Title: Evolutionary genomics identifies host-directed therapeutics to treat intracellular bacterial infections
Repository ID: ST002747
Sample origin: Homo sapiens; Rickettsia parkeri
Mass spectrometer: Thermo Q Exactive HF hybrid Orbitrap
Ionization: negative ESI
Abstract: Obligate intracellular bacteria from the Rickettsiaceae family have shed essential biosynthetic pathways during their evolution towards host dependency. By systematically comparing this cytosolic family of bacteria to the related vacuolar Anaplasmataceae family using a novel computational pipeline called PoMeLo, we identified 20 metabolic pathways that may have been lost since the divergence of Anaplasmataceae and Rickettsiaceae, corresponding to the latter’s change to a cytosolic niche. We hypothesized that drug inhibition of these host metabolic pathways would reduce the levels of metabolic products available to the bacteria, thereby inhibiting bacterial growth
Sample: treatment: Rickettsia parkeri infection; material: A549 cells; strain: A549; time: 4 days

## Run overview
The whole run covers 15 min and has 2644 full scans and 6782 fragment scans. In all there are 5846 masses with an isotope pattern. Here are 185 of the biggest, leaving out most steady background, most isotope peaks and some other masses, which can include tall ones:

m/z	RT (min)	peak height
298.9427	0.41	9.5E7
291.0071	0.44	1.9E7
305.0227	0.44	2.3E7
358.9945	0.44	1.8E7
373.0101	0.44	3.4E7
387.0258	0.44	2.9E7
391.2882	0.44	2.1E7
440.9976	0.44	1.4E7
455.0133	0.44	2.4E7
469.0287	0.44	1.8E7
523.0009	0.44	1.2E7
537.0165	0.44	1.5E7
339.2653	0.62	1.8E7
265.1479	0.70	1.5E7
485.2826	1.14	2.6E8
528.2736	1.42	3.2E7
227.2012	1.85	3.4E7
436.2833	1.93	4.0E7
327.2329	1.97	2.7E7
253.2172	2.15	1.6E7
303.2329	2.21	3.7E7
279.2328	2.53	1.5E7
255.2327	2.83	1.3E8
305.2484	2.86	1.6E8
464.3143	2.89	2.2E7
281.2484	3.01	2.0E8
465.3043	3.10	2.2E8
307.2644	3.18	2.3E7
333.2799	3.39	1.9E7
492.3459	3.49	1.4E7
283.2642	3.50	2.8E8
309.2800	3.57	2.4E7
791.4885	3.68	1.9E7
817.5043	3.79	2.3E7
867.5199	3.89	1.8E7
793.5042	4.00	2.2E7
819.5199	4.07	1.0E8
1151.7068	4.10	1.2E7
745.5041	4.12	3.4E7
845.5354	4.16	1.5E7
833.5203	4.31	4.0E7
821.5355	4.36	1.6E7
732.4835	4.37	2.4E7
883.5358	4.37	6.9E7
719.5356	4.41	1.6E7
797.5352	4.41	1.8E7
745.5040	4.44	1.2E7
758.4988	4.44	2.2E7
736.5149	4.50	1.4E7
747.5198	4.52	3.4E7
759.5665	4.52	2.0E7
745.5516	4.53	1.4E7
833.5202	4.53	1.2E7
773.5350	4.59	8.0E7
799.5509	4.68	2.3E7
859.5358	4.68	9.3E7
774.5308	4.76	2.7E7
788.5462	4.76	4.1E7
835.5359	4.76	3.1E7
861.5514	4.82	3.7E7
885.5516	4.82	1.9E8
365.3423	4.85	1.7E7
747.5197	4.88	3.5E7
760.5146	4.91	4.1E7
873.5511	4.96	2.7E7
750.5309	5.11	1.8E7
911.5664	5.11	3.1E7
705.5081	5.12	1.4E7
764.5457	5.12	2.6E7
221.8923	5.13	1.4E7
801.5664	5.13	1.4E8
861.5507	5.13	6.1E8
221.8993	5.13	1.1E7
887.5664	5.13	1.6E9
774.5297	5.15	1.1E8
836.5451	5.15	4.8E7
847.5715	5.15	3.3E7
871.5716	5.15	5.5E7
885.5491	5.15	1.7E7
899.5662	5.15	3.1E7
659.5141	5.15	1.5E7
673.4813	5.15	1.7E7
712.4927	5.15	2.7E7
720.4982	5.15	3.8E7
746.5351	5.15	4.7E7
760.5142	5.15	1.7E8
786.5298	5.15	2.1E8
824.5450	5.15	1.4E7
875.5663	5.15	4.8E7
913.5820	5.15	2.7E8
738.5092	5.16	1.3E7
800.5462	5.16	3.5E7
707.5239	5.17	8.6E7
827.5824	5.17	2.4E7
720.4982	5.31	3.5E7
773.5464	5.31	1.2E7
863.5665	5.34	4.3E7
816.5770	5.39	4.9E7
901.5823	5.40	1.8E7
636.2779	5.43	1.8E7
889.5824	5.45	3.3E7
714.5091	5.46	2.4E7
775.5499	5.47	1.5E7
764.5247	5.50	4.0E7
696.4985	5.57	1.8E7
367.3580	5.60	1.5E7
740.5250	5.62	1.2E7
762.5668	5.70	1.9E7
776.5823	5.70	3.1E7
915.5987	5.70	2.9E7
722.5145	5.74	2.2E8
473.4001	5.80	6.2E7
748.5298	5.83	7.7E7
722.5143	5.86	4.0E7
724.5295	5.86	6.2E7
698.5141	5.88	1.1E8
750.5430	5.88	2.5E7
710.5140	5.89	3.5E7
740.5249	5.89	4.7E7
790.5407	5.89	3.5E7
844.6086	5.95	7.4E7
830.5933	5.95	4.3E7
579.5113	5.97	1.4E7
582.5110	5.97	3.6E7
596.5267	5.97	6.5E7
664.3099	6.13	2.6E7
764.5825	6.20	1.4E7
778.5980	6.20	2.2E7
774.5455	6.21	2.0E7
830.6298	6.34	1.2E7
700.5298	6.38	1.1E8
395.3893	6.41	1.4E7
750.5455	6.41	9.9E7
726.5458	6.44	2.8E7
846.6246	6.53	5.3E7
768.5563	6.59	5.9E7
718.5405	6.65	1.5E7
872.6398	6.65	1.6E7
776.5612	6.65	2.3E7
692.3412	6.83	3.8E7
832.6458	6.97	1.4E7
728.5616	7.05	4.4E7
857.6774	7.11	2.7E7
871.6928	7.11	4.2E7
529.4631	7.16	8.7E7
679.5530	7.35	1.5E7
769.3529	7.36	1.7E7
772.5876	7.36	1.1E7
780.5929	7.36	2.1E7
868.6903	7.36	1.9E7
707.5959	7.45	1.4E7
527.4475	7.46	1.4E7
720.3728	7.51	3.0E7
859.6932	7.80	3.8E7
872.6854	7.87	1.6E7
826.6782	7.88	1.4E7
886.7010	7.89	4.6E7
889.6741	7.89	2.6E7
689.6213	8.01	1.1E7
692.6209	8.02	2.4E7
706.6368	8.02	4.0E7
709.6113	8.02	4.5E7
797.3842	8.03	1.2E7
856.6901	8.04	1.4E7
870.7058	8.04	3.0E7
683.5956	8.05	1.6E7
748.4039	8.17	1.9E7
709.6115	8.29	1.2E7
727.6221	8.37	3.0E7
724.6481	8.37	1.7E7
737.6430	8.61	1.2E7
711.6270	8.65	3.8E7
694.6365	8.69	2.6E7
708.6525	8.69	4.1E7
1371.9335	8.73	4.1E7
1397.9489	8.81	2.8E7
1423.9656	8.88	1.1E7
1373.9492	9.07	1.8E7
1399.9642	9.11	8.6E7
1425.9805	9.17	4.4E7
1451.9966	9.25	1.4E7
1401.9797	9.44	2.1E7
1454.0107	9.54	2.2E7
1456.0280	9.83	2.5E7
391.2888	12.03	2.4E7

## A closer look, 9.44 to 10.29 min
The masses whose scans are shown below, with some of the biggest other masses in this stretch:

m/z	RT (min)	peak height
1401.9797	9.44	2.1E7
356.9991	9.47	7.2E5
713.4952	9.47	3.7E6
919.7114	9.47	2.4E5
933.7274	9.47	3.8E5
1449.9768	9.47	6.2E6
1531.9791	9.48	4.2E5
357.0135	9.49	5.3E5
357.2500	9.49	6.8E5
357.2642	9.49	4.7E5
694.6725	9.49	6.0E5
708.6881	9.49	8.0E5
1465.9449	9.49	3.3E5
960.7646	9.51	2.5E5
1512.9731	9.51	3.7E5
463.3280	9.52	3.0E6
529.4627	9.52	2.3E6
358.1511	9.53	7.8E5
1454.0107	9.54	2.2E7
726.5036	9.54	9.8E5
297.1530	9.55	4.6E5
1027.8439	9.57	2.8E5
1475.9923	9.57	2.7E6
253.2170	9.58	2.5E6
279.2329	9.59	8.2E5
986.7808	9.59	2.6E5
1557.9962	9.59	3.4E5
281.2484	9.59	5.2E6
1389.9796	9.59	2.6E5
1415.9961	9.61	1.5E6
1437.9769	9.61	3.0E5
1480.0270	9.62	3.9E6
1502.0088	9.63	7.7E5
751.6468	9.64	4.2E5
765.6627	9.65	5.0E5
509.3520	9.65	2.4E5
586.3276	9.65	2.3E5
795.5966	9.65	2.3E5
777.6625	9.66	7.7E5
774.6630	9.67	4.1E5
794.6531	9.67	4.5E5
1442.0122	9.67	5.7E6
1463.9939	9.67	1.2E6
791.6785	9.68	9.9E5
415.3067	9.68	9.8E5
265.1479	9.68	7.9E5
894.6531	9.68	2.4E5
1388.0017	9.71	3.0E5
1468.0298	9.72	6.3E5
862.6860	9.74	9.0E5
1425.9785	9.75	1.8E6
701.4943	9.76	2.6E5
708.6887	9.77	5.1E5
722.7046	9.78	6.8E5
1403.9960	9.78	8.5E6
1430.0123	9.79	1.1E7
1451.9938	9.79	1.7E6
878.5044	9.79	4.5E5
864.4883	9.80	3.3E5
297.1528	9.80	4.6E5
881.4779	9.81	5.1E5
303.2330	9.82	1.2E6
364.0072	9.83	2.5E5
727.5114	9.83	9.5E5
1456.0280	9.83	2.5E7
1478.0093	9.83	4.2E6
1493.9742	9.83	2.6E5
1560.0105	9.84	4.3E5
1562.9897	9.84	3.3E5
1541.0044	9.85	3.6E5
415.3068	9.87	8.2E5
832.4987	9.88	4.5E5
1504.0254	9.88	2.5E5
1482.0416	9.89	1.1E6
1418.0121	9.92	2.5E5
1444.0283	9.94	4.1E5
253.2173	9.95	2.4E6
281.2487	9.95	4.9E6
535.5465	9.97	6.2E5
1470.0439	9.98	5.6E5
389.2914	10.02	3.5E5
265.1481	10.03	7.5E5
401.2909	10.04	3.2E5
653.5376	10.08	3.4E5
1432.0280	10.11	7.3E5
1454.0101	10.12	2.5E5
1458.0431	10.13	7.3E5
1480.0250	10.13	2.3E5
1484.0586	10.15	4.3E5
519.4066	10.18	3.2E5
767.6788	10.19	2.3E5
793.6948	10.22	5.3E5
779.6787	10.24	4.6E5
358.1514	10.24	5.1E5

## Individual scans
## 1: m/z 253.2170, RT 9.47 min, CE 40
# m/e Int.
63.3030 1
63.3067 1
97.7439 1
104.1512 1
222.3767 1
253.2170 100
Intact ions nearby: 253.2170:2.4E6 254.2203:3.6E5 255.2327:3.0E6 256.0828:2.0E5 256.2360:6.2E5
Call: Ion formula probably C16H29O2-. A better scan would help confirm this.

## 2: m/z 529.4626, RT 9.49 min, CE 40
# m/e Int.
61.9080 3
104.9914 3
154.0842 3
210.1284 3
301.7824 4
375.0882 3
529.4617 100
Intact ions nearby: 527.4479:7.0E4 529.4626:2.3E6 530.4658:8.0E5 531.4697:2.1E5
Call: Ion formula probably C35H61O3-. A better scan would help confirm this.

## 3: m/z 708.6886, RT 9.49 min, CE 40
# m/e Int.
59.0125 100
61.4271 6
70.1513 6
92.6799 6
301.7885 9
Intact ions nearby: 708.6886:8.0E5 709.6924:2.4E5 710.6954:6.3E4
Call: Ion formula probably C45H90NO4-. A better scan would help confirm this.

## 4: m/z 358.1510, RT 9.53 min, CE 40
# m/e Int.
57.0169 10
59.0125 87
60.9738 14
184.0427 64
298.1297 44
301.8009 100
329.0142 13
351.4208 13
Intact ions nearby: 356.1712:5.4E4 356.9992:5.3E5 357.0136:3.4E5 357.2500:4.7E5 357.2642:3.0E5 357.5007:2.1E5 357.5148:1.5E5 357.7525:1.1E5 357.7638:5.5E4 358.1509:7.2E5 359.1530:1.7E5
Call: Ion formula probably C16H24NO8-. Much of the strong signal is not assigned to this ion.

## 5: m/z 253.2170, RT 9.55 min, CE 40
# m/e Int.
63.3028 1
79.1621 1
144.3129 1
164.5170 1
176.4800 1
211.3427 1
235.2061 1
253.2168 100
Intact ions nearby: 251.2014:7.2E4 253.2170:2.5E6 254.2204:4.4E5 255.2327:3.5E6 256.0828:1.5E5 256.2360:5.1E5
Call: Ion formula probably C16H29O2-. A better scan would help confirm this.

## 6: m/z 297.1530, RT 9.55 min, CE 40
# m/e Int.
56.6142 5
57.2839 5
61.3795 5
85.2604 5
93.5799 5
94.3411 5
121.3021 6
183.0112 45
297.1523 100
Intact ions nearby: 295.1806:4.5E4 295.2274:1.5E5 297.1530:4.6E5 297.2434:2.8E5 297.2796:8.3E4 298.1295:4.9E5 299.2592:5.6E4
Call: C16H25O3S-; most likely C16H26O3S as [M-H]-. No structure assigned. Confidence 0.93. Class: Benzene and substituted derivatives. A better scan would help confirm this.
Candidates for C16H26O3S [M-H]-, with the chance of each:
- 0.17 4-decan-3-ylbenzenesulfonic acid, CCCCCCCC(CC)c1ccc(S(=O)(=O)O)cc1
- 0.06 4-decan-2-ylbenzenesulfonic acid, CCCCCCCCC(C)c1ccc(S(=O)(=O)O)cc1
- 0.04 4-decylbenzenesulfonic acid, CCCCCCCCCCc1ccc(S(=O)(=O)O)cc1
- 0.04 4-decan-5-ylbenzenesulfonic acid, CCCCCC(CCCC)c1ccc(S(=O)(=O)O)cc1
- 0.03 C10-LAS, CCCCCCC(CCC)c1ccc(S(=O)(=O)O)cc1
- 0.66 something else
Peak formulas, by exact mass:
- 183.0112 C8H7O3S- (C8H18 lost)
- 297.1523 C16H25O3S- (precursor)

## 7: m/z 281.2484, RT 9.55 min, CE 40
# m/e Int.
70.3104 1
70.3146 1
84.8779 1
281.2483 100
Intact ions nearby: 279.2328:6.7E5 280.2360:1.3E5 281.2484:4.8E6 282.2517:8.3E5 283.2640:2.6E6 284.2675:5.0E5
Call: Ion formula probably C18H33O2-. A better scan would help confirm this.

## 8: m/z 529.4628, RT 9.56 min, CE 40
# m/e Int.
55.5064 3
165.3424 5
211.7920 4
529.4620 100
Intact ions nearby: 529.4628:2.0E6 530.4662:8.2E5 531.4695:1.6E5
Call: Ion formula probably C35H61O3-. A better scan would help confirm this.

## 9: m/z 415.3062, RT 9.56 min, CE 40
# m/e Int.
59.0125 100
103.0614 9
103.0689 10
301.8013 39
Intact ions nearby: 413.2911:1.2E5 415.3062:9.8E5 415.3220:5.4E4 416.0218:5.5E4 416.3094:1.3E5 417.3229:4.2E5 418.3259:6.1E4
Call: Ion formula probably C23H43O6-. A better scan would help confirm this.

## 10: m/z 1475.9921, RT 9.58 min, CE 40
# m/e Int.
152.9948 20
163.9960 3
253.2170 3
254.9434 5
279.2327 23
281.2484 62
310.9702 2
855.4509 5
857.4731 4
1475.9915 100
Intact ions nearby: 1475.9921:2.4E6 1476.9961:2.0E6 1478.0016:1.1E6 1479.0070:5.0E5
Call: Ion formula probably C83H145O17P2-. Confidence 0.64.
Peak formulas, by exact mass:
- 152.9948 C3H6O5P-
- 253.2170 C16H29O2-
- 279.2327 C18H31O2-
- 281.2484 C18H33O2-
- 1475.9915 C83H145O17P2- (precursor)

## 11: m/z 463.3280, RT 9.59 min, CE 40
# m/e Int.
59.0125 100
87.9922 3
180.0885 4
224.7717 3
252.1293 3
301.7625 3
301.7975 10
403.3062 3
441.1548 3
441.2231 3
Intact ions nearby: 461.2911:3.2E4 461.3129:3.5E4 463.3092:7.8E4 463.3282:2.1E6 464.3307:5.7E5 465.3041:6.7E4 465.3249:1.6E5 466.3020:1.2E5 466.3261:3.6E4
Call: Ion formula probably C24H47O8-. A better scan would help confirm this.

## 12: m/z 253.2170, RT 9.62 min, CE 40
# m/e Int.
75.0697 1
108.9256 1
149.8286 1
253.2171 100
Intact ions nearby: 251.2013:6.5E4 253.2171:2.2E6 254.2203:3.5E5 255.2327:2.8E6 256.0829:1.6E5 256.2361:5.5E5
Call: The ion is C16H29O2-. A better scan would help confirm this.

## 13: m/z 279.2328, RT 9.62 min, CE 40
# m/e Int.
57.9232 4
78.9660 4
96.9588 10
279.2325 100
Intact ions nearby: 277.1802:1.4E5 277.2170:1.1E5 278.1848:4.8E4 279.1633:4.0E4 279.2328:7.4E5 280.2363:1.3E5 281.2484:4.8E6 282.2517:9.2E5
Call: Ion formula probably C18H31O2-. A better scan would help confirm this.

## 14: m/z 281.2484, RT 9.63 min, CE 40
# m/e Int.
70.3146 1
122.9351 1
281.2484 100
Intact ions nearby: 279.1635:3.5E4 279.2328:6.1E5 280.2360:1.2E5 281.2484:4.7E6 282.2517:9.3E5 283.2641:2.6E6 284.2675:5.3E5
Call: Ion formula probably C18H33O2-. A better scan would help confirm this.

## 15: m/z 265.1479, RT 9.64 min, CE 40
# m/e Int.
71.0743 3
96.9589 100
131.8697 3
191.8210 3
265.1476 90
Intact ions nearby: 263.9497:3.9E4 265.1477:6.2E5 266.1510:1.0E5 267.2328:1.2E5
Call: Ion formula probably C12H25O4S-. A better scan would help confirm this.

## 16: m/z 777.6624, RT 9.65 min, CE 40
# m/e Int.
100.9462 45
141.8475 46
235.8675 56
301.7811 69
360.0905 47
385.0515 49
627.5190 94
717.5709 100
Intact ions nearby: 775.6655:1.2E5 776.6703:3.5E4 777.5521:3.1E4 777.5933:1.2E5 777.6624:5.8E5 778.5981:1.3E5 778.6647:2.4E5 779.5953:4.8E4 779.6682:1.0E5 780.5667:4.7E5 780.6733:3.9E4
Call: Ion formula probably C48H89O7-. Much of the strong signal is not assigned to this ion.

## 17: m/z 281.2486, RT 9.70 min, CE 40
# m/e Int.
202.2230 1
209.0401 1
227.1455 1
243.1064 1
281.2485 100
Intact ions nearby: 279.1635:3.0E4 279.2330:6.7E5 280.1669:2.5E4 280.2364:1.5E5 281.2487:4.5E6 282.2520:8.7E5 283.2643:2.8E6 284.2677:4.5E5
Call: Ion formula probably C18H33O2-.

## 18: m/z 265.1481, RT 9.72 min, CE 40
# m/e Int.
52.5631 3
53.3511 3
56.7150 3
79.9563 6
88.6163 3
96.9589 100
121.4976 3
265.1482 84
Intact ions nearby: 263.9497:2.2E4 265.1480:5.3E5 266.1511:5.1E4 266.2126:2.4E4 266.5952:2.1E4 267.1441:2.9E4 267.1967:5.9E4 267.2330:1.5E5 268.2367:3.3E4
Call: Ion formula probably C12H25O4S-. A better scan would help confirm this.

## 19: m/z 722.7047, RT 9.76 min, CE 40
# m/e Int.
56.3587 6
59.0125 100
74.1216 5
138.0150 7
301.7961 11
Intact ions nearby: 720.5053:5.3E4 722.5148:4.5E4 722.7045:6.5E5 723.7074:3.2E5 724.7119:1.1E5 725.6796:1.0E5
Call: Ion formula probably C46H92NO4-.

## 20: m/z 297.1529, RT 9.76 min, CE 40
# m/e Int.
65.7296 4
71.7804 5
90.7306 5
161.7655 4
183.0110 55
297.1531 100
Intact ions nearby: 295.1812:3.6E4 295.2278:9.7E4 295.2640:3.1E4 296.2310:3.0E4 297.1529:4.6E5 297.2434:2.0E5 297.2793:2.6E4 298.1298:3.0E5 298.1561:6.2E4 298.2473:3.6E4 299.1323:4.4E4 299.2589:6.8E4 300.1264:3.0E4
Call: C16H25O3S-; most likely C16H26O3S as [M-H]-. No structure assigned. Confidence 0.93. Class: Benzene and substituted derivatives. A better scan would help confirm this.
Candidates for C16H26O3S [M-H]-, with the chance of each:
- 0.17 4-decan-3-ylbenzenesulfonic acid, CCCCCCCC(CC)c1ccc(S(=O)(=O)O)cc1
- 0.06 4-decan-2-ylbenzenesulfonic acid, CCCCCCCCC(C)c1ccc(S(=O)(=O)O)cc1
- 0.04 4-decylbenzenesulfonic acid, CCCCCCCCCCc1ccc(S(=O)(=O)O)cc1
- 0.04 4-decan-5-ylbenzenesulfonic acid, CCCCCC(CCCC)c1ccc(S(=O)(=O)O)cc1
- 0.03 C10-LAS, CCCCCCC(CCC)c1ccc(S(=O)(=O)O)cc1
- 0.66 something else
Peak formulas, by exact mass:
- 183.0110 C8H7O3S- (C8H18 lost)
- 297.1531 C16H25O3S- (precursor)

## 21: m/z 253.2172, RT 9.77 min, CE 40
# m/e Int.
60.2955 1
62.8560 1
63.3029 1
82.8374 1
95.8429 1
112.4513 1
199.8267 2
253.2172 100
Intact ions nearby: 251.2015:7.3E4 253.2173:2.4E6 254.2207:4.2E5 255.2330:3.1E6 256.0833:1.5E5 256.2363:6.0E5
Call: Ion formula probably C16H29O2-. A better scan would help confirm this.

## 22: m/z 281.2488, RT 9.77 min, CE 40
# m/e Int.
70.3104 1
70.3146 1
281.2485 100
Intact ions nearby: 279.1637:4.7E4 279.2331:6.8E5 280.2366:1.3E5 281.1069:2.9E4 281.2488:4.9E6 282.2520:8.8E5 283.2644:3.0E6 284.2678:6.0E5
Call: Ion formula probably C18H33O2-. A better scan would help confirm this.

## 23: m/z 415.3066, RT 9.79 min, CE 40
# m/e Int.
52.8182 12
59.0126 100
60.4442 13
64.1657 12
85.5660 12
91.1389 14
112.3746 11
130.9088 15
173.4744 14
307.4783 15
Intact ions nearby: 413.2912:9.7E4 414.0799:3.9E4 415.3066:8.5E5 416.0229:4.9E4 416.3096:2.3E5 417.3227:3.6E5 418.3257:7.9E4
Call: Ion formula probably C23H43O6-. A better scan would help confirm this. Much of the strong signal is not assigned to this ion.

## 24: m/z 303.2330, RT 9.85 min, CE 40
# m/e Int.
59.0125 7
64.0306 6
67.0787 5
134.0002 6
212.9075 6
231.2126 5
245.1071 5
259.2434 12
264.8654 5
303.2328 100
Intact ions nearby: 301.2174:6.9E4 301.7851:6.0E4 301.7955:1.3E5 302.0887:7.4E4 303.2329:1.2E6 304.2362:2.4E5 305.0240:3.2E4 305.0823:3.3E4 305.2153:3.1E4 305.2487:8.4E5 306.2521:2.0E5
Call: C20H31O2-; most likely C20H32O2 as [M-H]-. No structure assigned.

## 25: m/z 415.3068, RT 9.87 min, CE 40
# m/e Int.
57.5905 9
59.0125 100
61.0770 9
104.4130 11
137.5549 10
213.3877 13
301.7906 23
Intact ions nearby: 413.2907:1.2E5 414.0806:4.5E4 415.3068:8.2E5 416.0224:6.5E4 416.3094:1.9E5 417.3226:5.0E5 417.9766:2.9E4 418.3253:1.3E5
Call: Ion formula probably C23H43O6-. A better scan would help confirm this.

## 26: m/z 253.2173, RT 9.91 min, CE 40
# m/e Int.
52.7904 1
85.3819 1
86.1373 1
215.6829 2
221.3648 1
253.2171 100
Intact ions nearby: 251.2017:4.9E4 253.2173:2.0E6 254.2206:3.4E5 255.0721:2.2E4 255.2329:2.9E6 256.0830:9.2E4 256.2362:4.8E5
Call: Ion formula probably C16H29O2-. A better scan would help confirm this.

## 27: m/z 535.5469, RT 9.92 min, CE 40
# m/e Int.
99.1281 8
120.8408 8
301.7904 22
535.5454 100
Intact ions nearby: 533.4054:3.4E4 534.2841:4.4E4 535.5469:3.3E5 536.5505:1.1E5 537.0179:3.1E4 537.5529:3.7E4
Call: Ion formula probably C36H71O2-.

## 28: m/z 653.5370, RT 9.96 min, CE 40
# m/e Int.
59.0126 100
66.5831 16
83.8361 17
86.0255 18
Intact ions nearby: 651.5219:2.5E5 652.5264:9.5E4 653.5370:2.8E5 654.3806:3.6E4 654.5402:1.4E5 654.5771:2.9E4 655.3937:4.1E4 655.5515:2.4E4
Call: Ion formula probably C39H73O7-. A better scan would help confirm this.

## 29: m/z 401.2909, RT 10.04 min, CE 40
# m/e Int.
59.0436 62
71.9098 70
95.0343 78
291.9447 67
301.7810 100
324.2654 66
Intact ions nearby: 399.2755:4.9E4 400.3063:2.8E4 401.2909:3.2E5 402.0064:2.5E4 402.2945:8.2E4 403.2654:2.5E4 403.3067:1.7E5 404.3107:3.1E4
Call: Ion formula probably C22H41O6-. A better scan would help confirm this. Much of the strong signal is not assigned to this ion.

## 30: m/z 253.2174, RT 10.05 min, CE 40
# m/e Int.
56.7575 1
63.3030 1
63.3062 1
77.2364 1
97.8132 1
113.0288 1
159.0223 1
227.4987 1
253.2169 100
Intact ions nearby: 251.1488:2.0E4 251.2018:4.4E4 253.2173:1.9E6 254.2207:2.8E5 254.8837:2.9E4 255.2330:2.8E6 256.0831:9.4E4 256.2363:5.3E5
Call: Ion formula probably C16H29O2-. A better scan would help confirm this.

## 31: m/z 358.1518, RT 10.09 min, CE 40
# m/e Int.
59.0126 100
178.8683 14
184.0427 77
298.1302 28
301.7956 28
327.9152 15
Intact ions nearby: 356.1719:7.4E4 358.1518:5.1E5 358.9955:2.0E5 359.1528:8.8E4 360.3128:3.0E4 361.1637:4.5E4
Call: Ion formula probably C16H24NO8-. Much of the strong signal is not assigned to this ion.

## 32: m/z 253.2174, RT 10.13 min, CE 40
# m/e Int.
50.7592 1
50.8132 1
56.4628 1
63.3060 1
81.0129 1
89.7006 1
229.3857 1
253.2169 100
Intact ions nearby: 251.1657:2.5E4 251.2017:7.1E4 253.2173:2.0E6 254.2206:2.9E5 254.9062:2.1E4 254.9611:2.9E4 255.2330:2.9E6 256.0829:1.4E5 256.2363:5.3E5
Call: Ion formula probably C16H29O2-. A better scan would help confirm this.

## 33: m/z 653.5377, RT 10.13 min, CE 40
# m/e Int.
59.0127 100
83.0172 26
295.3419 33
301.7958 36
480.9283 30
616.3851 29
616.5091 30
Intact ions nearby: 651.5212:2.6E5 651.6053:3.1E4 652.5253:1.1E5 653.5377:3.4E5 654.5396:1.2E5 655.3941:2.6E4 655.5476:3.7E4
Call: C39H73O7-; most likely C37H70O5 as [M+CH3COO]-. No structure assigned. Much of the strong signal is not assigned to this ion.

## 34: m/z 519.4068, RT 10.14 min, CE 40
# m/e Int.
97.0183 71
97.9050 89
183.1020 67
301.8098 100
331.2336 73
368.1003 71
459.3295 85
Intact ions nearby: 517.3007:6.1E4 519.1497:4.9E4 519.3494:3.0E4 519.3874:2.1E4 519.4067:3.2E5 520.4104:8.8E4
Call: Ion formula probably C32H55O5-. Much of the strong signal is not assigned to this ion.

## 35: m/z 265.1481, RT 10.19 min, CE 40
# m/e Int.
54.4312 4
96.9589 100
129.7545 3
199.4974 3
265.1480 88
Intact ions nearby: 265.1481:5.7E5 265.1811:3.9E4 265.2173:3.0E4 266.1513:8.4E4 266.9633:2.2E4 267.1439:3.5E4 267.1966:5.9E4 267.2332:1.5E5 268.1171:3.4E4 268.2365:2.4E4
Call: The ion is C12H25O4S-. A better scan would help confirm this.

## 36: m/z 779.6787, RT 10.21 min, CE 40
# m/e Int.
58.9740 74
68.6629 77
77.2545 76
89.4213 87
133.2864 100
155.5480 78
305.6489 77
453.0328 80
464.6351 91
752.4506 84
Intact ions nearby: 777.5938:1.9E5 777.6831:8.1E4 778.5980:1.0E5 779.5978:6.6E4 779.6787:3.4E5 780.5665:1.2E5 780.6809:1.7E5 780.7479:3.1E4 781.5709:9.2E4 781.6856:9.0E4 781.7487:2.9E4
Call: Ion formula probably C48H91O7-. Much of the strong signal is not assigned to this ion.

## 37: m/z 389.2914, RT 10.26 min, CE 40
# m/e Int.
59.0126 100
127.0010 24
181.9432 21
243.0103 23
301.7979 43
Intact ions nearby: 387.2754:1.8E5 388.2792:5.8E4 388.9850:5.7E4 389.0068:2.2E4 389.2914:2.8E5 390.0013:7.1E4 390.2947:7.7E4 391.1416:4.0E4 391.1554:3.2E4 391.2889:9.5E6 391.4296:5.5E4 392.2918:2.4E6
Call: Ion formula probably C21H41O6-. Much of the strong signal is not assigned to this ion.

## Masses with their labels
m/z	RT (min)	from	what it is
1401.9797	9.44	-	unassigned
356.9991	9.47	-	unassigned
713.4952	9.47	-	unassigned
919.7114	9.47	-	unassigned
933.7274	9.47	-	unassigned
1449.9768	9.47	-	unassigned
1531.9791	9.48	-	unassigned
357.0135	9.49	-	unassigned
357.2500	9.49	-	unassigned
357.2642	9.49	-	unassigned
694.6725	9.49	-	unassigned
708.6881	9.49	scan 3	tentatively C45H90NO4-
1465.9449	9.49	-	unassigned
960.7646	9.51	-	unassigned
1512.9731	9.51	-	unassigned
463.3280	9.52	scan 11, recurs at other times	tentatively C24H47O8- (perhaps background, or a peak's tail)
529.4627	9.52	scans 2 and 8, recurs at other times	tentatively C35H61O3- (perhaps background, or a peak's tail)
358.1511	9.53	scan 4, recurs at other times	tentatively C16H24NO8- (the spectrum may be mixed) (perhaps background, or a peak's tail)
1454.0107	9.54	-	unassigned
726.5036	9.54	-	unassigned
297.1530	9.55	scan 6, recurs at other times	probably C16H26O3S [M-H]- (perhaps background, or a peak's tail)
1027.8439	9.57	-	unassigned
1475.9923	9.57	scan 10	tentatively C83H145O17P2-
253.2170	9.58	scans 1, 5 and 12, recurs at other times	tentatively C16H29O2- (perhaps background, or a peak's tail)
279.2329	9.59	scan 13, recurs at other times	tentatively C18H31O2- (perhaps background, or a peak's tail)
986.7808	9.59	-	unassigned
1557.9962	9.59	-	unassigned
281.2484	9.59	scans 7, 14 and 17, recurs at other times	tentatively C18H33O2- (perhaps background, or a peak's tail)
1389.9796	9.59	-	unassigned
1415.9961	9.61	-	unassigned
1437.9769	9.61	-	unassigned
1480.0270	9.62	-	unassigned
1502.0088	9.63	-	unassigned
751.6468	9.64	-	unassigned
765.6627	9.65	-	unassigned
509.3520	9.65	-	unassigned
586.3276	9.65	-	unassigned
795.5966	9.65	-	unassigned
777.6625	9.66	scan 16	tentatively C48H89O7- (the spectrum may be mixed), which with 791.6785 and 794.6531 fits [M+HCOO]- of C47H88O5
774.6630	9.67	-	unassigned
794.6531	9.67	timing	probably [M+NO3]- of the molecule that gives 777.6625 (tentatively C47H88O5)
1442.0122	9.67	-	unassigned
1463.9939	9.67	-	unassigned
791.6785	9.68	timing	probably [M+CH3COO]- of the molecule that gives 777.6625 (tentatively C47H88O5)
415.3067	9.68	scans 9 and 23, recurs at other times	tentatively C23H43O6- (perhaps background, or a peak's tail)
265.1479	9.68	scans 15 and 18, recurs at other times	tentatively C12H25O4S- (perhaps background, or a peak's tail)
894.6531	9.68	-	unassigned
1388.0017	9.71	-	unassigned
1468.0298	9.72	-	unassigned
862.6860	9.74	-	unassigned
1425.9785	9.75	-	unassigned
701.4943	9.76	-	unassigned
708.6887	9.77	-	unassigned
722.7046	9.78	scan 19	tentatively C46H92NO4-
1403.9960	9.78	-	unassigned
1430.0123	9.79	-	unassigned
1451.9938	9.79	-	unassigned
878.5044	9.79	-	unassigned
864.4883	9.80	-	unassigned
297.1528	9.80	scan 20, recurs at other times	probably C16H26O3S [M-H]- (perhaps background, or a peak's tail)
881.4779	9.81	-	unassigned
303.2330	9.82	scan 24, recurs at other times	probably C20H32O2 [M-H]- (perhaps background, or a peak's tail)
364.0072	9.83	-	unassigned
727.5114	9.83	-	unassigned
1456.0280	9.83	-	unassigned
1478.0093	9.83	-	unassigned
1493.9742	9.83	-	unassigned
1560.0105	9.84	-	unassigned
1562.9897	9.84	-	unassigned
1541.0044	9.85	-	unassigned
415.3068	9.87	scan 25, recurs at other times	tentatively C23H43O6- (perhaps background, or a peak's tail)
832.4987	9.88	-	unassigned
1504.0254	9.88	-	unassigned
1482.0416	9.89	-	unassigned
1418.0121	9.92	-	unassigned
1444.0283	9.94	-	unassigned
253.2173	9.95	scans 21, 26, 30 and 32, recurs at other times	tentatively C16H29O2- (perhaps background, or a peak's tail)
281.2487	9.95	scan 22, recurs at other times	tentatively C18H33O2- (perhaps background, or a peak's tail)
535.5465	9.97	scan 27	tentatively C36H71O2-
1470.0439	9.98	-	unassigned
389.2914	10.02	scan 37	tentatively C21H41O6- (the spectrum may be mixed)
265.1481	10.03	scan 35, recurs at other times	probably C12H25O4S- (perhaps background, or a peak's tail)
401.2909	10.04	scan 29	tentatively C22H41O6- (the spectrum may be mixed)
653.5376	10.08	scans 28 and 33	probably C37H70O5 [M+CH3COO]- (the spectrum may be mixed)
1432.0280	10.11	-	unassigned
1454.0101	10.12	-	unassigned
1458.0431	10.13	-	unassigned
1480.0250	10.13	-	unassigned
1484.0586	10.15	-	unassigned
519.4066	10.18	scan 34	tentatively C32H55O5- (the spectrum may be mixed)
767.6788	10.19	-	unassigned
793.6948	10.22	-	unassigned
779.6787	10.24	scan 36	tentatively C48H91O7- (the spectrum may be mixed)
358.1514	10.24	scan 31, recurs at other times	tentatively C16H24NO8- (the spectrum may be mixed) (perhaps background, or a peak's tail)

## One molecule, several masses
- At 9.66 min, 3 masses probably come from one molecule, C47H88O5: 777.6625 [M+HCOO]-, 791.6785 [M+CH3COO]- and 794.6531 [M+NO3]-.